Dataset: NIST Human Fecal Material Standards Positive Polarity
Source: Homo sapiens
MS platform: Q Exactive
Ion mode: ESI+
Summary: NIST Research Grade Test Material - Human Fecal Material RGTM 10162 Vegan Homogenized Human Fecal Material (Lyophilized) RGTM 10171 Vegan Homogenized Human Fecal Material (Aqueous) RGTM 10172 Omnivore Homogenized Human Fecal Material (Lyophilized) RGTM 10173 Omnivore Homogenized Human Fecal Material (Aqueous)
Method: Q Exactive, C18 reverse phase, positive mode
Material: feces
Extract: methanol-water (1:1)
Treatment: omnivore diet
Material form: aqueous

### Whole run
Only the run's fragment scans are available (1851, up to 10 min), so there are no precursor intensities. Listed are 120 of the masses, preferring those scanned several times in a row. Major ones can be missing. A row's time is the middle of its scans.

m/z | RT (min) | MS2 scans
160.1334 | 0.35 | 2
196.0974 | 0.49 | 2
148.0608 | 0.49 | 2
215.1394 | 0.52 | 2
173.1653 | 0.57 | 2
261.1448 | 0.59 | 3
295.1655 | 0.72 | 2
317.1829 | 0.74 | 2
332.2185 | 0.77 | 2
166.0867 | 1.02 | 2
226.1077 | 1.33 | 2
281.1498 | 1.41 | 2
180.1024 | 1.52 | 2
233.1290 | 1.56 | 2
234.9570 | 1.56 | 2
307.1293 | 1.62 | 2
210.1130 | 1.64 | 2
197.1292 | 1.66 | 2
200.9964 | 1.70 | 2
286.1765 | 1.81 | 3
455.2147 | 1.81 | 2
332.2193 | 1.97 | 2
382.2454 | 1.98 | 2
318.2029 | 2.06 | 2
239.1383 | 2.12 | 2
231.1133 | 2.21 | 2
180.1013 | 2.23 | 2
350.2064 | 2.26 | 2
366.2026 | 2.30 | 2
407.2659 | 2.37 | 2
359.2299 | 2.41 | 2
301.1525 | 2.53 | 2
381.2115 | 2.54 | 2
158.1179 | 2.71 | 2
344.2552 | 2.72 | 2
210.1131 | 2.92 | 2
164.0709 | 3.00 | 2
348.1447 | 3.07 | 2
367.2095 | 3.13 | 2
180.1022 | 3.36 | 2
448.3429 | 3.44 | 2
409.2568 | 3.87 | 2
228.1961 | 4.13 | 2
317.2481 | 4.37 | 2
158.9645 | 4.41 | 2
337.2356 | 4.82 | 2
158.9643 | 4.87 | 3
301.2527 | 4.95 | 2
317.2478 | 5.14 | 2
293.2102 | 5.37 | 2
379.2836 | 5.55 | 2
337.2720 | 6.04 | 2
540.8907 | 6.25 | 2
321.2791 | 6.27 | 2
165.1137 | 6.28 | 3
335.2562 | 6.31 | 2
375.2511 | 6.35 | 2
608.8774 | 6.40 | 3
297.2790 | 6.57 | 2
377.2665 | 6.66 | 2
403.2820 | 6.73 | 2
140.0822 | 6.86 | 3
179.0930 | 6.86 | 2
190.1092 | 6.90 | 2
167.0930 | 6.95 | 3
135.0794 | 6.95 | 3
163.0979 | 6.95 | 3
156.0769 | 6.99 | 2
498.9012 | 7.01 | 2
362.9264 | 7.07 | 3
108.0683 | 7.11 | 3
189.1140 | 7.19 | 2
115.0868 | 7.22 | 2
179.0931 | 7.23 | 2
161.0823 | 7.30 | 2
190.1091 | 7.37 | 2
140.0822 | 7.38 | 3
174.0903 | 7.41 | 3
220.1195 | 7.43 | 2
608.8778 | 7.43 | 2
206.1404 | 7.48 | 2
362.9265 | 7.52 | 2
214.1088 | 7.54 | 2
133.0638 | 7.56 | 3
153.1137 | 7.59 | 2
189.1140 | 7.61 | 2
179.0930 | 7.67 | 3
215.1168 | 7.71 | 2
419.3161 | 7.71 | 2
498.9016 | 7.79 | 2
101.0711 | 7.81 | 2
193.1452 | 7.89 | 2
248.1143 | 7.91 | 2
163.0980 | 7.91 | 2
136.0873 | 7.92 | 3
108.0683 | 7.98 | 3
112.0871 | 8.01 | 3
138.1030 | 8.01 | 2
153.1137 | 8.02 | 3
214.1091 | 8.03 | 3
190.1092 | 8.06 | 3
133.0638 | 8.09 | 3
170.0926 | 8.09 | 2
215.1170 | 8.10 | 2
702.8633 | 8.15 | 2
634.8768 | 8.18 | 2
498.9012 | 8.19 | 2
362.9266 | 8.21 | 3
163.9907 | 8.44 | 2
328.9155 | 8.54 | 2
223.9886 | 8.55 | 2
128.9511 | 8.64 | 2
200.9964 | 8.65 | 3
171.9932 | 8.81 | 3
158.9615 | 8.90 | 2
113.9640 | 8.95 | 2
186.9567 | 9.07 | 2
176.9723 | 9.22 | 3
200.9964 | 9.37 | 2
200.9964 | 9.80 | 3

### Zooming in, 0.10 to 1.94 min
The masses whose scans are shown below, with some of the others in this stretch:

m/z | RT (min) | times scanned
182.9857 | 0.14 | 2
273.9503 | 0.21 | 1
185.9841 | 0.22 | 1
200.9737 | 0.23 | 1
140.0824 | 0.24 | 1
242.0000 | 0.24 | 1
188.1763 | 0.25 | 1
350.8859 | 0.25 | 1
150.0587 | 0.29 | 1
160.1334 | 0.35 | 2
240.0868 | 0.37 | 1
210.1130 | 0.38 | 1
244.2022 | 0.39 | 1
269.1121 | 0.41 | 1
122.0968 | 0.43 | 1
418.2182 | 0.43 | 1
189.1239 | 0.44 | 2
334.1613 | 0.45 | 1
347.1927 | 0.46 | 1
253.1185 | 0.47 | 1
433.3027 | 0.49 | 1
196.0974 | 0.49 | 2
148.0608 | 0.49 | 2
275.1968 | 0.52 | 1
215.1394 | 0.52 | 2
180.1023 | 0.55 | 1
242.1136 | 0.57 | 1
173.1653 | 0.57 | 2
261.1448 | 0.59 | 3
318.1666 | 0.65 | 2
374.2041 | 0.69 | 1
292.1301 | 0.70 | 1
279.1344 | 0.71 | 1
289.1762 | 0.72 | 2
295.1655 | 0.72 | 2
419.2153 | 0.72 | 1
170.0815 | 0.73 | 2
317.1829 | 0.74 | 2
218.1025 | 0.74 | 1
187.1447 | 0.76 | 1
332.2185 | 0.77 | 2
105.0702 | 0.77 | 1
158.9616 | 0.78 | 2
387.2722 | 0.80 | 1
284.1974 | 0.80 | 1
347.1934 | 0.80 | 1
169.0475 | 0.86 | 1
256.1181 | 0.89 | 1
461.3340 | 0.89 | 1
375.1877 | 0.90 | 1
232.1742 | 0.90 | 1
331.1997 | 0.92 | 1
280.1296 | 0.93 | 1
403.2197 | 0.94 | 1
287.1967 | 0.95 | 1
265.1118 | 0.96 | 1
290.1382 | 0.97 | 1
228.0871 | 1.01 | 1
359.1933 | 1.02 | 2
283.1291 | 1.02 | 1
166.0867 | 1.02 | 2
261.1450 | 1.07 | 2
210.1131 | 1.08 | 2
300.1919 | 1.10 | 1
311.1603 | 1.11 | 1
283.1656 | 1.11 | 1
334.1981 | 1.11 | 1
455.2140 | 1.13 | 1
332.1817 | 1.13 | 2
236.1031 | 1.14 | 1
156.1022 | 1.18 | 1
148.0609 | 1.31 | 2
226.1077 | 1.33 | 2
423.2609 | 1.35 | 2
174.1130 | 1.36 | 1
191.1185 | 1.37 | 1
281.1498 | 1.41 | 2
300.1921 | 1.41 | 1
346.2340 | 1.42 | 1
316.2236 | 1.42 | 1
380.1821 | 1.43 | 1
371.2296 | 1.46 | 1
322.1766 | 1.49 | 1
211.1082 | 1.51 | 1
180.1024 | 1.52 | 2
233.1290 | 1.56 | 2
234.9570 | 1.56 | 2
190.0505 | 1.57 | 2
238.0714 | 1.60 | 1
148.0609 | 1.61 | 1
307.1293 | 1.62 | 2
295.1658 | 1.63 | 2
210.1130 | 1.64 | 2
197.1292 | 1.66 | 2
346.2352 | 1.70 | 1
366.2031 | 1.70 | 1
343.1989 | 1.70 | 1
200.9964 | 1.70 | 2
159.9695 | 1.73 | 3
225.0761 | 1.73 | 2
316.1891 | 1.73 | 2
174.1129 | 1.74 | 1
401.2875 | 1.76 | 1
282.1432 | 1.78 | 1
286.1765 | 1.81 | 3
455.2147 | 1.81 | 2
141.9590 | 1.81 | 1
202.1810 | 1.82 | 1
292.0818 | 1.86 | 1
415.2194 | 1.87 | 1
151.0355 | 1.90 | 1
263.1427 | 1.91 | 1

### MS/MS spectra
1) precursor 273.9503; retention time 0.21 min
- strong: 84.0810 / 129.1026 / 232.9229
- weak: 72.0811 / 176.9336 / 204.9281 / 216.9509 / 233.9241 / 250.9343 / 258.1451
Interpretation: Likely inorganic or metal-containing ion. A better scan would help confirm this. Estimated probability 0.78.

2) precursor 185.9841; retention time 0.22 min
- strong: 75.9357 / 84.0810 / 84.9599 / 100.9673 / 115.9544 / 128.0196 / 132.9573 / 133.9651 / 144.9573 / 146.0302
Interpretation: Likely inorganic or metal-containing ion. Estimated probability 0.80.

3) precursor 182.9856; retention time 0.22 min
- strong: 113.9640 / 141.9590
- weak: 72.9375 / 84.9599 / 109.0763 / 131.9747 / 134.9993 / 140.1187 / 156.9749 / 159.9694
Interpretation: Likely inorganic or metal-containing ion. A better scan would help confirm this. Estimated probability 0.78.

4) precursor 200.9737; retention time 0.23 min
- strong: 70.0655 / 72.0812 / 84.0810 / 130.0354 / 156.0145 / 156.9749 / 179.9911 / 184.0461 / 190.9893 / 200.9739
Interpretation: No confident formula. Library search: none.

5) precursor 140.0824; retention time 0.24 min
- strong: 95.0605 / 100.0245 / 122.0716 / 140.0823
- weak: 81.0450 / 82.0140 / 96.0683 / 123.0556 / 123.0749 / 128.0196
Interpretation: Tentatively 4-Amino-5-hydroxymethyl-2-methylpyrimidine, Cc1ncc(CO)c(=N)[nH]1 (C6H9N3O, [M+H]+). Estimated probability 0.52.
Annotated peaks: 81.0450: C4H5N2+; 95.0605: C5H7N2+; 122.0716: C6H8N3+; 123.0556: C6H7N2O+; 140.0823: C6H10N3O+ precursor
Ranked candidates for C6H9N3O [M+H]+: 4-Amino-5-hydroxymethyl-2-methylpyrimidine, Cc1ncc(CO)c(=N)[nH]1 0.52; other 0.48

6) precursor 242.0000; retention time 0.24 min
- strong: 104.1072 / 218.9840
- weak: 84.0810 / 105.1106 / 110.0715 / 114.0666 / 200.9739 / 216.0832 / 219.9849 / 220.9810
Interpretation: Likely inorganic or metal-containing ion. A better scan would help confirm this. Estimated probability 0.78.

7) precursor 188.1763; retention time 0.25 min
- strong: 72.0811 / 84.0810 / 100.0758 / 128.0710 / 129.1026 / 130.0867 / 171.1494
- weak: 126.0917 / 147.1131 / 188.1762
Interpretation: Tentatively N1-Acetylspermidine, CC(=O)NCCCNCCCCN (C9H21N3O, [M+H]+). Estimated probability 0.65.
Annotated peaks: 72.0811: C4H10N+; 84.0810: C5H10N+; 100.0758: C5H10NO+; 129.1026: C6H13N2O+; 171.1494: C9H19N2O+; 188.1762: C9H22N3O+ precursor
Ranked candidates for C9H21N3O [M+H]+: N1-Acetylspermidine, CC(=O)NCCCNCCCCN 0.65; N8-Acetylspermidine, CC(=O)NCCCCNCCCN 0.03; other 0.32

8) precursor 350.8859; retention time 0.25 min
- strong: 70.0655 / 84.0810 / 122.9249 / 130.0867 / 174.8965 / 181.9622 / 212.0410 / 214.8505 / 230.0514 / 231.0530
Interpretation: Likely inorganic or metal-containing ion. A better scan would help confirm this. Estimated probability 0.78.

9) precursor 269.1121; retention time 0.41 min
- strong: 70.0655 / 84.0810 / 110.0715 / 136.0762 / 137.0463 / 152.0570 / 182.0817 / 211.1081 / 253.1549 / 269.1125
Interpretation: Tentative composition C10H18N2NaO5+. Another ion of the same compound would help confirm this. Estimated probability 0.72.
Annotated peaks: 70.0655: C4H8N+; 84.0810: C5H10N+; 136.0762: C8H10NO+; 182.0817: C9H12NO3+; 211.1081: C10H15N2O3+; 269.1125: C10H18N2NaO5+ precursor

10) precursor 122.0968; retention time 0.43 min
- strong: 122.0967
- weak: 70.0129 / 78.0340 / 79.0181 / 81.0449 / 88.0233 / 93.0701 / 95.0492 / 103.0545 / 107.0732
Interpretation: Tentative composition C8H12N+. May be an in-source fragment.

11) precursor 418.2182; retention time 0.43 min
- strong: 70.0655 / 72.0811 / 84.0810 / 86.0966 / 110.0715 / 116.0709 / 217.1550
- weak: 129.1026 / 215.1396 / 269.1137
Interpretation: Precursor loses C8H13NO5 to 215.1396. By mass alone: 129.1026 C6H13N2O+, 116.0709 C5H10NO2+, 110.0715 C5H8N3+, 86.0966 C5H12N+, 84.0810 C5H10N+, 72.0811 C4H10N+, 70.0655 C4H8N+. Often a marker: 110.0715 (histidine immonium), 86.0966 (leucine or isoleucine immonium), 84.0810 (lysine or pipecolate immonium); isomers are possible. Ranked ion formulas (unconfirmed): C18H32N3O8+ 0.22. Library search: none.

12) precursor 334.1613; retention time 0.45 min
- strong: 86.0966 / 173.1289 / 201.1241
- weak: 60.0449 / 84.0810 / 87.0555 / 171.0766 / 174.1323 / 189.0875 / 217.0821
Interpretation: C13H24N3O7+; most likely C13H23N3O7 as [M+H]+. No structure assigned. Estimated probability 0.96.
Annotated peaks: 60.0449: C2H6NO+; 84.0810: C5H10N+; 86.0966: C5H12N+; 87.0555: C3H7N2O+; 171.0766: C7H11N2O3+; 173.1289: C8H17N2O2+; 189.0875: C7H13N2O4+; 201.1241: C9H17N2O3+; 217.0821: C8H13N2O5+
Ranked candidates for C13H23N3O7 [M+H]+: Ser-Glu-Val, CC(C)C(NC(=O)C(CCC(=O)O)NC(=O)C(N)CO)C(=O)O 0.23; Asp-Thr-Val, CC(C)C(NC(=O)C(NC(=O)C(N)CC(=O)O)C(C)O)C(=O)O 0.04; other 0.73

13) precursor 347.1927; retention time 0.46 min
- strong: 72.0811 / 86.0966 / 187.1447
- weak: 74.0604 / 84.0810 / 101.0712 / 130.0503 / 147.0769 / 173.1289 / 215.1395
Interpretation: C14H27N4O6+; most likely C14H26N4O6 as [M+H]+. No structure assigned. Estimated probability 0.98.
Annotated peaks: 72.0811: C4H10N+; 74.0604: C3H8NO+; 84.0810: C5H10N+; 86.0966: C5H12N+; 101.0712: C4H9N2O+; 130.0503: C5H8NO3+; 147.0769: C5H11N2O3+; 173.1289: C8H17N2O2+; 187.1447: C9H19N2O2+; 215.1395: C10H19N2O3+

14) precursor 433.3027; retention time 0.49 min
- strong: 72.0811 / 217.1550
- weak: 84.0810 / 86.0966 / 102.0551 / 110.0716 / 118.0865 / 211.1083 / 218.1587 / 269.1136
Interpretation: Composition C20H41N4O6+; not identified further. Estimated probability 0.99. Likely class: Carboxylic acids and derivatives.
Annotated peaks: 72.0811: C4H10N+; 84.0810: C5H10N+; 86.0966: C5H12N+; 102.0551: C4H8NO2+; 110.0716: C5H8N3+; 118.0865: C5H12NO2+; 211.1083: C10H15N2O3+; 217.1550: C10H21N2O3+

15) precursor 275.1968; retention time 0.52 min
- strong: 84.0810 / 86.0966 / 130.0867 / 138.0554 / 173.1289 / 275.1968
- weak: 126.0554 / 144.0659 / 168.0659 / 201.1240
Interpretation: C13H27N2O4+; most likely C13H26N2O4 as [M+H]+. No structure assigned. Estimated probability 0.93. Likely class: Carboxylic acids and derivatives.
Annotated peaks: 84.0810: C5H10N+; 86.0966: C5H12N+; 126.0554: C6H8NO2+; 130.0867: C6H12NO2+; 138.0554: C7H8NO2+; 144.0659: C6H10NO3+; 173.1289: C8H17N2O2+; 201.1240: C9H17N2O3+; 275.1968: C13H27N2O4+ precursor

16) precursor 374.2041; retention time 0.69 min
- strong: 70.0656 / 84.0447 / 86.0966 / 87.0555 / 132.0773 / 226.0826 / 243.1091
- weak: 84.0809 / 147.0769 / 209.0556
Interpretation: C15H28N5O6+; most likely C15H27N5O6 as [M+H]+. No structure assigned. Estimated probability 0.98. Likely class: Polypeptides.
Annotated peaks: 70.0656: C4H8N+; 84.0447: C4H6NO+; 84.0809: C5H10N+; 86.0966: C5H12N+; 87.0555: C3H7N2O+; 132.0773: C4H10N3O2+; 147.0769: C5H11N2O3+; 226.0826: C9H12N3O4+; 243.1091: C9H15N4O4+
Ranked candidates for C15H27N5O6 [M+H]+: Asn-Gln-Ile, CCC(C)C(NC(=O)C(CCC(N)=O)NC(=O)C(N)CC(N)=O)C(=O)O 0.09; Asn-Gln-Leu, CC(C)CC(NC(=O)C(CCC(N)=O)NC(=O)C(N)CC(N)=O)C(=O)O 0.07; other 0.84

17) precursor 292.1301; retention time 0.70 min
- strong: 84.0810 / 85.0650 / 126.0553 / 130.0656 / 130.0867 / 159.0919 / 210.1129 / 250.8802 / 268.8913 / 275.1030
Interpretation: C14H18N3O4+; most likely C14H17N3O4 as [M+H]+. No structure assigned. Estimated probability 0.74. Likely class: Carboxylic acids and derivatives.
Annotated peaks: 84.0810: C5H10N+; 85.0650: C5H9O+; 126.0553: C6H8NO2+; 130.0656: C9H8N+; 130.0867: C6H12NO2+; 159.0919: C10H11N2+; 210.1129: C11H16NO3+; 275.1030: C14H15N2O4+
Ranked candidates for C14H17N3O4 [M+H]+: Trp-Ser, NC(Cc1c[nH]c2ccccc12)C(=O)NC(CO)C(=O)O 0.43; NC(CO)C(=O)NC(Cc1c[nH]c2ccccc12)C(=O)O 0.10; other 0.47

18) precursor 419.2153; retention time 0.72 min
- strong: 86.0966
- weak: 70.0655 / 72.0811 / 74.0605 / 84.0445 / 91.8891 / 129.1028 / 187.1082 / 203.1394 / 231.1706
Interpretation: By mass alone: 129.1028 C6H13N2O+, 86.0966 C5H12N+, 84.0445 C4H6NO+, 74.0605 C3H8NO+, 72.0811 C4H10N+, 70.0655 C4H8N+. Often a marker: 86.0966 (leucine or isoleucine immonium); isomers are possible. No confident formula. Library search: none.

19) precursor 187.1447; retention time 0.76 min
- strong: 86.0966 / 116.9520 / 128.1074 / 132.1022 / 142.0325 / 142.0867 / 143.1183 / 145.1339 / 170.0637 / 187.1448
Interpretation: C9H18N2O2, seen as [M+H]+; assigned to N-(5-acetamidopentyl)acetamide, CC(=O)NCCCCCNC(C)=O. Estimated probability 0.91. Likely class: Carboxylic acids and derivatives.
Annotated peaks: 86.0966: C5H12N+; 128.1074: C7H14NO+ (*CCCCCNC(C)=O); 132.1022: C6H14NO2+; 142.0867: C7H12NO2+; 143.1183: C7H15N2O+; 145.1339: C7H17N2O+; 187.1448: C9H19N2O2+ precursor
Ranked candidates for C9H18N2O2 [M+H]+: N-(5-acetamidopentyl)acetamide, CC(=O)NCCCCCNC(C)=O 0.91; other 0.09

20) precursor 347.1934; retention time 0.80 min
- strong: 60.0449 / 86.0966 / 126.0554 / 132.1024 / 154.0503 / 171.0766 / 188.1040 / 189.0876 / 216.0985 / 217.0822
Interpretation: C14H27N4O6+; most likely C14H26N4O6 as [M+H]+. No structure assigned. Estimated probability 0.82.
Annotated peaks: 60.0449: C2H6NO+; 86.0966: C5H12N+; 126.0554: C6H8NO2+; 132.1024: C6H14NO2+; 154.0503: C7H8NO3+; 171.0766: C7H11N2O3+; 188.1040: C7H14N3O3+; 189.0876: C7H13N2O4+; 216.0985: C8H14N3O4+; 217.0822: C8H13N2O5+

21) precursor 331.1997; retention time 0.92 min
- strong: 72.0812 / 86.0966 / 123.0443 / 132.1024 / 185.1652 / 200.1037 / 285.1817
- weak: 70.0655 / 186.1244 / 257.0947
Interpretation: C14H27N4O5+; most likely C14H26N4O5 as [M+H]+. No structure assigned. Estimated probability 0.94.
Annotated peaks: 70.0655: C4H8N+; 72.0812: C4H10N+; 86.0966: C5H12N+; 123.0443: C7H7O2+; 132.1024: C6H14NO2+; 185.1652: C10H21N2O+; 186.1244: C8H16N3O2+; 200.1037: C8H14N3O3+

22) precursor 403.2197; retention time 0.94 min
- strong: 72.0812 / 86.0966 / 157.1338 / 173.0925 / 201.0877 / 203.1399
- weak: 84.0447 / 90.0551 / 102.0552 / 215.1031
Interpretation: C17H31N4O7+; most likely C17H30N4O7 as [M+H]+. No structure assigned. Estimated probability 0.93.
Annotated peaks: 72.0812: C4H10N+; 84.0447: C4H6NO+; 86.0966: C5H12N+; 90.0551: C3H8NO2+; 102.0552: C4H8NO2+; 157.1338: C8H17N2O+; 173.0925: C7H13N2O3+; 201.0877: C8H13N2O4+; 203.1399: C9H19N2O3+; 215.1031: C9H15N2O4+

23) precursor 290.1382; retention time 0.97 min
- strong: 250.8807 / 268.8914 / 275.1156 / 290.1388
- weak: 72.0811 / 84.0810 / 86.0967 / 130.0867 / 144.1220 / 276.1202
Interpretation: By mass alone: 130.0867 C6H12NO2+, 86.0967 C5H12N+, 84.0810 C5H10N+, 72.0811 C4H10N+. Often a marker: 86.0967 (leucine or isoleucine immonium), 84.0810 (lysine or pipecolate immonium); isomers are possible. No confident formula. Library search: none.

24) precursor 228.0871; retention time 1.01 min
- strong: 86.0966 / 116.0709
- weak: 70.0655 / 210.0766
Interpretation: C10H14NO5+; most likely C10H13NO5 as [M+H]+. No structure assigned. Estimated probability 0.98. Likely class: Carboxylic acids and derivatives.
Annotated peaks: 70.0655: C4H8N+; 116.0709: C5H10NO2+; 210.0766: C10H12NO4+

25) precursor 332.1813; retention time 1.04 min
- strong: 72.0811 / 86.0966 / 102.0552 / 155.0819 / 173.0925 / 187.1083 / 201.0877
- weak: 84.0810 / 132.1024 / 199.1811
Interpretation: C14H26N3O6+; most likely C14H25N3O6 as [M+H]+. No structure assigned. Estimated probability 0.97.
Annotated peaks: 72.0811: C4H10N+; 84.0810: C5H10N+; 86.0966: C5H12N+; 102.0552: C4H8NO2+; 132.1024: C6H14NO2+; 155.0819: C7H11N2O2+; 173.0925: C7H13N2O3+; 187.1083: C8H15N2O3+; 199.1811: C11H23N2O+; 201.0877: C8H13N2O4+
Ranked candidates for C14H25N3O6 [M+H]+: Asp-Val-Val, CC(C)C(NC(=O)C(NC(=O)C(N)CC(=O)O)C(C)C)C(=O)O 0.14; other 0.86

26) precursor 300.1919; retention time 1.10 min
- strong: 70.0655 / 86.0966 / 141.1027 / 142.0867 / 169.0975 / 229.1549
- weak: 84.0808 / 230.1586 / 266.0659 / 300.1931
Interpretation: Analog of diprotin A (CCC(C)C(N)C(=O)N1CCCC1C(=O)NC(C(=O)O)C(C)CC); mass difference -42.0470, -C3H6. 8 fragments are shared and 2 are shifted. That gives C14H25N3O4 ([M+H]+). Treat the relationship as a lead only.
Annotated peaks: 70.0655: C4H8N+; 84.0808: C5H10N+; 86.0966: C5H12N+; 141.1027: C7H13N2O+; 169.0975: C8H13N2O2+; 229.1549: C11H21N2O3+; 300.1931: C14H26N3O4+ precursor

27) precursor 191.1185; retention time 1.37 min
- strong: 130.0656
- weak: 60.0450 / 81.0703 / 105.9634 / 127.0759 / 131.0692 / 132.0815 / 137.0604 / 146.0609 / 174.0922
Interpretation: Composition C11H15N2O+; not identified further. Estimated probability 0.95. Likely class: Indoles and derivatives.
Annotated peaks: 60.0450: C2H6NO+; 81.0703: C6H9+; 130.0656: C9H8N+; 132.0815: C9H10N+; 146.0609: C9H8NO+; 174.0922: C11H12NO+

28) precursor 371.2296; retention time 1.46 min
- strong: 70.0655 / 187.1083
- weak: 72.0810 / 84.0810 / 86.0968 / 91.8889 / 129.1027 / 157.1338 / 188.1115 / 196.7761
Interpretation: C17H31N4O5+; most likely C17H30N4O5 as [M+H]+. No structure assigned. Estimated probability 0.98. Likely class: Polypeptides.
Annotated peaks: 70.0655: C4H8N+; 72.0810: C4H10N+; 84.0810: C5H10N+; 86.0968: C5H12N+; 129.1027: C6H13N2O+; 157.1338: C8H17N2O+; 187.1083: C8H15N2O3+

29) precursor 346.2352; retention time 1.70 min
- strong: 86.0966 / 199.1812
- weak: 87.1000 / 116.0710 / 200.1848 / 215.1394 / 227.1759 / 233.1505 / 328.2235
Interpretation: [M+H]+ of C16H31N3O5; a weak lead is Leu-Leu-Thr, CC(C)CC(N)C(=O)NC(CC(C)C)C(=O)NC(C(=O)O)C(C)O or something close to it. Estimated probability 0.50. Likely class: Polypeptides.
Annotated peaks: 86.0966: C5H12N+; 116.0710: C5H10NO2+; 199.1812: C11H23N2O+; 215.1394: C10H19N2O3+; 227.1759: C12H23N2O2+; 233.1505: C10H21N2O4+; 328.2235: C16H30N3O4+

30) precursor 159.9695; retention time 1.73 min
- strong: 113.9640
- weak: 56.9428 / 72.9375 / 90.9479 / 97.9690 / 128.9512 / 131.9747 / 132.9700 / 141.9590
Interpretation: Likely inorganic or metal-containing ion. Estimated probability 0.80.

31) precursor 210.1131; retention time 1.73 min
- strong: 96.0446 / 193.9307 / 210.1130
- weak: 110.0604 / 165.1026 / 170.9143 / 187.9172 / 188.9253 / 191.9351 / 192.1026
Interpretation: Composition C11H16NO3+; not identified further. A better scan would help confirm this.

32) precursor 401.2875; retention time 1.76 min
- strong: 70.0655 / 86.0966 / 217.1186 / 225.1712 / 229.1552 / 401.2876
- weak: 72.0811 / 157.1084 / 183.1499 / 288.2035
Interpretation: [M+H]+ of C18H36N6O4; a weak lead is Arg-Ile-Ile, CCC(C)C(NC(=O)C(NC(=O)C(N)CCCN=C(N)N)C(C)CC)C(=O)O or something close to it. Estimated probability 0.52. Likely class: Polypeptides.
Annotated peaks: 70.0655: C4H8N+; 72.0811: C4H10N+; 86.0966: C5H12N+; 157.1084: C6H13N4O+; 183.1499: C10H19N2O+; 217.1186: C9H17N2O4+; 225.1712: C11H21N4O+; 229.1552: C11H21N2O3+; 288.2035: C12H26N5O3+; 401.2876: C18H37N6O4+ precursor
Ranked candidates for C18H36N6O4 [M+H]+: Arg-Ile-Ile, CCC(C)C(NC(=O)C(NC(=O)C(N)CCCN=C(N)N)C(C)CC)C(=O)O 0.12; Arg-Leu-Ile, CCC(C)C(NC(=O)C(CC(C)C)NC(=O)C(N)CCCN=C(N)N)C(=O)O 0.05; Arg-Leu-Leu, CC(C)CC(NC(=O)C(CC(C)C)NC(=O)C(N)CCCN=C(N)N)C(=O)O 0.04; Arg-Ile-Leu, CCC(C)C(NC(=O)C(N)CCCN=C(N)N)C(=O)NC(CC(C)C)C(=O)O 0.04; other 0.75

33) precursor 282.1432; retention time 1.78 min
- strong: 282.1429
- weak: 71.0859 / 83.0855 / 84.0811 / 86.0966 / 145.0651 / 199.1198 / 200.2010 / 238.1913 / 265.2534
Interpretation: C11H21N3NaO4+; most likely C11H21N3O4 as [M+Na]+. No structure assigned. Estimated probability 0.93. Likely class: Carboxylic acids and derivatives. Another ion of the same compound would help confirm this.
Annotated peaks: 71.0859: C5H11+; 83.0855: C6H11+; 84.0811: C5H10N+; 86.0966: C5H12N+; 145.0651: C10H9O+; 282.1429: C11H21N3NaO4+ precursor

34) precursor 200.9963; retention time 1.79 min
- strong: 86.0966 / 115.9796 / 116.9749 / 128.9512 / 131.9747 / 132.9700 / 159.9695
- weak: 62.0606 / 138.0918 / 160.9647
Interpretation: Likely inorganic or metal-containing ion. Estimated probability 0.80.

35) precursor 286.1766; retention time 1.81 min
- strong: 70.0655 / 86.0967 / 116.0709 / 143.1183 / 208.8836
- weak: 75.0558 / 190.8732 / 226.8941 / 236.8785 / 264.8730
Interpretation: C13H24N3O4+; most likely C13H23N3O4 as [M+H]+. No structure assigned. Estimated probability 0.93. Likely class: Carboxylic acids and derivatives. A better scan would help confirm this.
Annotated peaks: 70.0655: C4H8N+; 75.0558: C2H7N2O+; 86.0967: C5H12N+; 116.0709: C5H10NO2+; 143.1183: C7H15N2O+
Ranked candidates for C13H23N3O4 [M+H]+: Gly-Ile-Pro, CCC(C)C(NC(=O)CN)C(=O)N1CCCC1C(=O)O 0.41; Gly-Leu-Pro, CC(C)CC(NC(=O)CN)C(=O)N1CCCC1C(=O)O 0.03; other 0.56

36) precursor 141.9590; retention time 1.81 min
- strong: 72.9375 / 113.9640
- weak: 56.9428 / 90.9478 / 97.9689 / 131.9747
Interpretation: Likely inorganic or metal-containing ion. Estimated probability 0.80.

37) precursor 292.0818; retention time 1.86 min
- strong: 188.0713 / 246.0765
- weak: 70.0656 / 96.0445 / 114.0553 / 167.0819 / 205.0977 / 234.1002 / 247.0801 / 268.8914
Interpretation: Composition C14H14NO6+; not identified further. Estimated probability 0.92.
Annotated peaks: 70.0656: C4H8N+; 96.0445: C5H6NO+; 114.0553: C5H8NO2+; 188.0713: C11H10NO2+; 246.0765: C13H12NO4+

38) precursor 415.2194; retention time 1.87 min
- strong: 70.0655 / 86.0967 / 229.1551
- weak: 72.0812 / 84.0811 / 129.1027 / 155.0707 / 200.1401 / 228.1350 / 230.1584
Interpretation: C18H31N4O7+; most likely C18H30N4O7 as [M+H]+. No structure assigned. Estimated probability 0.93.
Annotated peaks: 70.0655: C4H8N+; 72.0812: C4H10N+; 84.0811: C5H10N+; 86.0967: C5H12N+; 129.1027: C6H13N2O+; 155.0707: C8H11O3+; 200.1401: C9H18N3O2+; 228.1350: C10H18N3O3+; 229.1551: C11H21N2O3+

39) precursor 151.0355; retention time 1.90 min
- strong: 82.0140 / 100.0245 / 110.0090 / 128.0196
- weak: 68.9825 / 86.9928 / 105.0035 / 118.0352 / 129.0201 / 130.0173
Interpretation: Likely magnesium adduct ion: MgC5H7N2O2+. Estimated probability 0.79.

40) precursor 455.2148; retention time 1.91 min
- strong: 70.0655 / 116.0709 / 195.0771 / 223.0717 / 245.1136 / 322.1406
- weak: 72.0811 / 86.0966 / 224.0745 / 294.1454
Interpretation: By mass alone: 116.0709 C5H10NO2+, 86.0966 C5H12N+, 72.0811 C4H10N+, 70.0655 C4H8N+. Often a marker: 86.0966 (leucine or isoleucine immonium), 70.0655 (proline immonium); isomers are possible. Ranked ion formulas (unconfirmed): C20H31N4O8+ 0.08. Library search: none.

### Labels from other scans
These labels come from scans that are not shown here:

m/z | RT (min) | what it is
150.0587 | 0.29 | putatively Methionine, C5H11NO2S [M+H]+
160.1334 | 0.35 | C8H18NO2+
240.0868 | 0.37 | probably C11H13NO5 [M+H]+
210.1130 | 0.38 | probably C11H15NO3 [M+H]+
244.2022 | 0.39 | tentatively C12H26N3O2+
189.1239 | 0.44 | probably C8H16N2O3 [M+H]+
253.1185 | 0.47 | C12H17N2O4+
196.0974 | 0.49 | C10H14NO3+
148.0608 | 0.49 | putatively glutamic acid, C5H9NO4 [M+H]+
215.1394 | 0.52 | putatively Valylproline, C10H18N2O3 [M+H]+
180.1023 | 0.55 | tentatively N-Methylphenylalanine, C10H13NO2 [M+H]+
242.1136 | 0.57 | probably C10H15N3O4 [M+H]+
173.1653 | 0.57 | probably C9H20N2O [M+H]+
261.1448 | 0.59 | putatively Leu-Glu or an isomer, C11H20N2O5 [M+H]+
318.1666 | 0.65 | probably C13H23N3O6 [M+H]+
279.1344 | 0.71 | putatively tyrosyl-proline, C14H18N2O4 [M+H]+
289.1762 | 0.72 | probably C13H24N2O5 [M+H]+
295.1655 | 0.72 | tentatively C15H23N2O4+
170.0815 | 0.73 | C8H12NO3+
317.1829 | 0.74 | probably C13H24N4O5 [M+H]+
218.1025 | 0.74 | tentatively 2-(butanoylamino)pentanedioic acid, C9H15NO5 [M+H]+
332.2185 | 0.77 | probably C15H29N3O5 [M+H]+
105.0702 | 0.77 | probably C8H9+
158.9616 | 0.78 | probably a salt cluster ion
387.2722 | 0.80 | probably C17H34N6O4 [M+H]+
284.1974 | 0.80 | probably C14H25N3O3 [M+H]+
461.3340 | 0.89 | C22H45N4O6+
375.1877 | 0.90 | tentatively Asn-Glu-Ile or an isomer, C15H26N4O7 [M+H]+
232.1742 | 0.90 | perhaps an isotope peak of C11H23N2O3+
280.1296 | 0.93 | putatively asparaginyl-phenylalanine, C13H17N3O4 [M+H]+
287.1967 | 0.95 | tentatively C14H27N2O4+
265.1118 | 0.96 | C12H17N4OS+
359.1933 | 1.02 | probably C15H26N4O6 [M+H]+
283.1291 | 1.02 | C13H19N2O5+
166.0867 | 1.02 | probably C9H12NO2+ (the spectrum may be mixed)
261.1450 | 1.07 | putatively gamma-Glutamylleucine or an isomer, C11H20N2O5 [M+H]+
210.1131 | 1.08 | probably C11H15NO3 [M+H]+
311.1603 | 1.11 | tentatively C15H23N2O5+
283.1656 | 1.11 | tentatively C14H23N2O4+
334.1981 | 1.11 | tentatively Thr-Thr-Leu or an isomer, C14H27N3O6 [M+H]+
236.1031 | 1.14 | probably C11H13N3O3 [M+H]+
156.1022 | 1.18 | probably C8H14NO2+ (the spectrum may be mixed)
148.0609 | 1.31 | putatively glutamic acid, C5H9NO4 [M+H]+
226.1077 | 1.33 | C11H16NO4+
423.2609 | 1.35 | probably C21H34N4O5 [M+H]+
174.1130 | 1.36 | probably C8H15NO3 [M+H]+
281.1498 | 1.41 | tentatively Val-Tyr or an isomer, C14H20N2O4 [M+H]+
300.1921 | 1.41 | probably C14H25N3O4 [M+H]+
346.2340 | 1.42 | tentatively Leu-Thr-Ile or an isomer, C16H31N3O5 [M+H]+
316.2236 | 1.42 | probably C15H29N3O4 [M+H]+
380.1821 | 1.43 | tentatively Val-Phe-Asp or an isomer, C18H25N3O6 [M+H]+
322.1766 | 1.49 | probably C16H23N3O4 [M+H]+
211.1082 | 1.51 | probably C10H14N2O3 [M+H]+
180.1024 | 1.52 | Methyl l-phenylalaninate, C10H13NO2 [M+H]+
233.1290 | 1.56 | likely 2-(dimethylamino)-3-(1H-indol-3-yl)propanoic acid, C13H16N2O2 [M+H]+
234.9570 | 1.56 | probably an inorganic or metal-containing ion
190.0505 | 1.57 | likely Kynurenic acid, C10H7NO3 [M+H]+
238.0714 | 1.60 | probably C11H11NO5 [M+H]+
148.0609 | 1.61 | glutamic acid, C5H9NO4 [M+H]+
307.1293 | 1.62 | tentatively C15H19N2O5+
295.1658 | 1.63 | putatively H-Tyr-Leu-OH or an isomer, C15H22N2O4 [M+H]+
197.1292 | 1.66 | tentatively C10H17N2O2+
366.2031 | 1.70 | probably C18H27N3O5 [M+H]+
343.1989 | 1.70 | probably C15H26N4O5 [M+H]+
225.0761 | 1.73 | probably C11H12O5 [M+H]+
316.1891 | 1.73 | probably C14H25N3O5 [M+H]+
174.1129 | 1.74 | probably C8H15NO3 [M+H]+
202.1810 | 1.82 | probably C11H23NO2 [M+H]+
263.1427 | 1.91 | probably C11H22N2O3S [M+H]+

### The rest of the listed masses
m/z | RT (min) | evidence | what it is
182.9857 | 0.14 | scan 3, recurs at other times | probably an inorganic or metal-containing ion (perhaps background, or a peak's tail)
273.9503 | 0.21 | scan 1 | probably an inorganic or metal-containing ion
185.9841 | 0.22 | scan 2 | probably an inorganic or metal-containing ion
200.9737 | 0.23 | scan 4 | unknown
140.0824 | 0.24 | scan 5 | tentatively 4-Amino-5-hydroxymethyl-2-methylpyrimidine, C6H9N3O [M+H]+
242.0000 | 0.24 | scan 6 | probably an inorganic or metal-containing ion
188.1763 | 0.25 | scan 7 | tentatively N1-Acetylspermidine, C9H21N3O [M+H]+
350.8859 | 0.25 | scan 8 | probably an inorganic or metal-containing ion
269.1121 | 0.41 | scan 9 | tentatively C10H18N2NaO5+
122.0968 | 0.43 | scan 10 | tentatively C8H12N+
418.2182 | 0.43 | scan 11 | unknown
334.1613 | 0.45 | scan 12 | probably C13H23N3O7 [M+H]+
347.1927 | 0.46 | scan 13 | probably C14H26N4O6 [M+H]+
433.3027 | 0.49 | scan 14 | C20H41N4O6+
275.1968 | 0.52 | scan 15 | probably C13H26N2O4 [M+H]+
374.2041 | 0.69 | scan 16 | probably C15H27N5O6 [M+H]+
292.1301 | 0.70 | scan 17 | probably C14H17N3O4 [M+H]+
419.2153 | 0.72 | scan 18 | unknown
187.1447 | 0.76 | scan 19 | N-(5-acetamidopentyl)acetamide, C9H18N2O2 [M+H]+
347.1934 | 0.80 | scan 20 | probably C14H26N4O6 [M+H]+
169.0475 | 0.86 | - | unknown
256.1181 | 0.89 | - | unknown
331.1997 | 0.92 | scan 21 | probably C14H26N4O5 [M+H]+
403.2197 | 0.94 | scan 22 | probably C17H30N4O7 [M+H]+
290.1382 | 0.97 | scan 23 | unknown
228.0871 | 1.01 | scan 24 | probably C10H13NO5 [M+H]+
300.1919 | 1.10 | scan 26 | probably C14H25N3O4 [M+H]+
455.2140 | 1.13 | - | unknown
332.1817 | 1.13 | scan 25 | probably C14H25N3O6 [M+H]+
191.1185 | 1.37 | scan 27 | C11H15N2O+
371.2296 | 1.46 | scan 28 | probably C17H30N4O5 [M+H]+
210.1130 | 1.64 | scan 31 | probably C11H16NO3+
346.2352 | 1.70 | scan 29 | tentatively Leu-Leu-Thr or an isomer, C16H31N3O5 [M+H]+
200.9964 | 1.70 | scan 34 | probably an inorganic or metal-containing ion
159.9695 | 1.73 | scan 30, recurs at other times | probably an inorganic or metal-containing ion (perhaps background, or a peak's tail)
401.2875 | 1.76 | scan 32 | tentatively Arg-Ile-Ile or an isomer, C18H36N6O4 [M+H]+
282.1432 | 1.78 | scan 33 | probably C11H21N3O4 [M+Na]+
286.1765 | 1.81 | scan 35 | probably C13H23N3O4 [M+H]+
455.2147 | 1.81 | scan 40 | unknown
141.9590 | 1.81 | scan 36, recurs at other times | probably an inorganic or metal-containing ion (perhaps background, or a peak's tail)
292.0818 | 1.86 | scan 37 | C14H14NO6+
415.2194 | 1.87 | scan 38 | probably C18H30N4O7 [M+H]+
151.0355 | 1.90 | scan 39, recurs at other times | probably a magnesium adduct ion (perhaps background, or a peak's tail)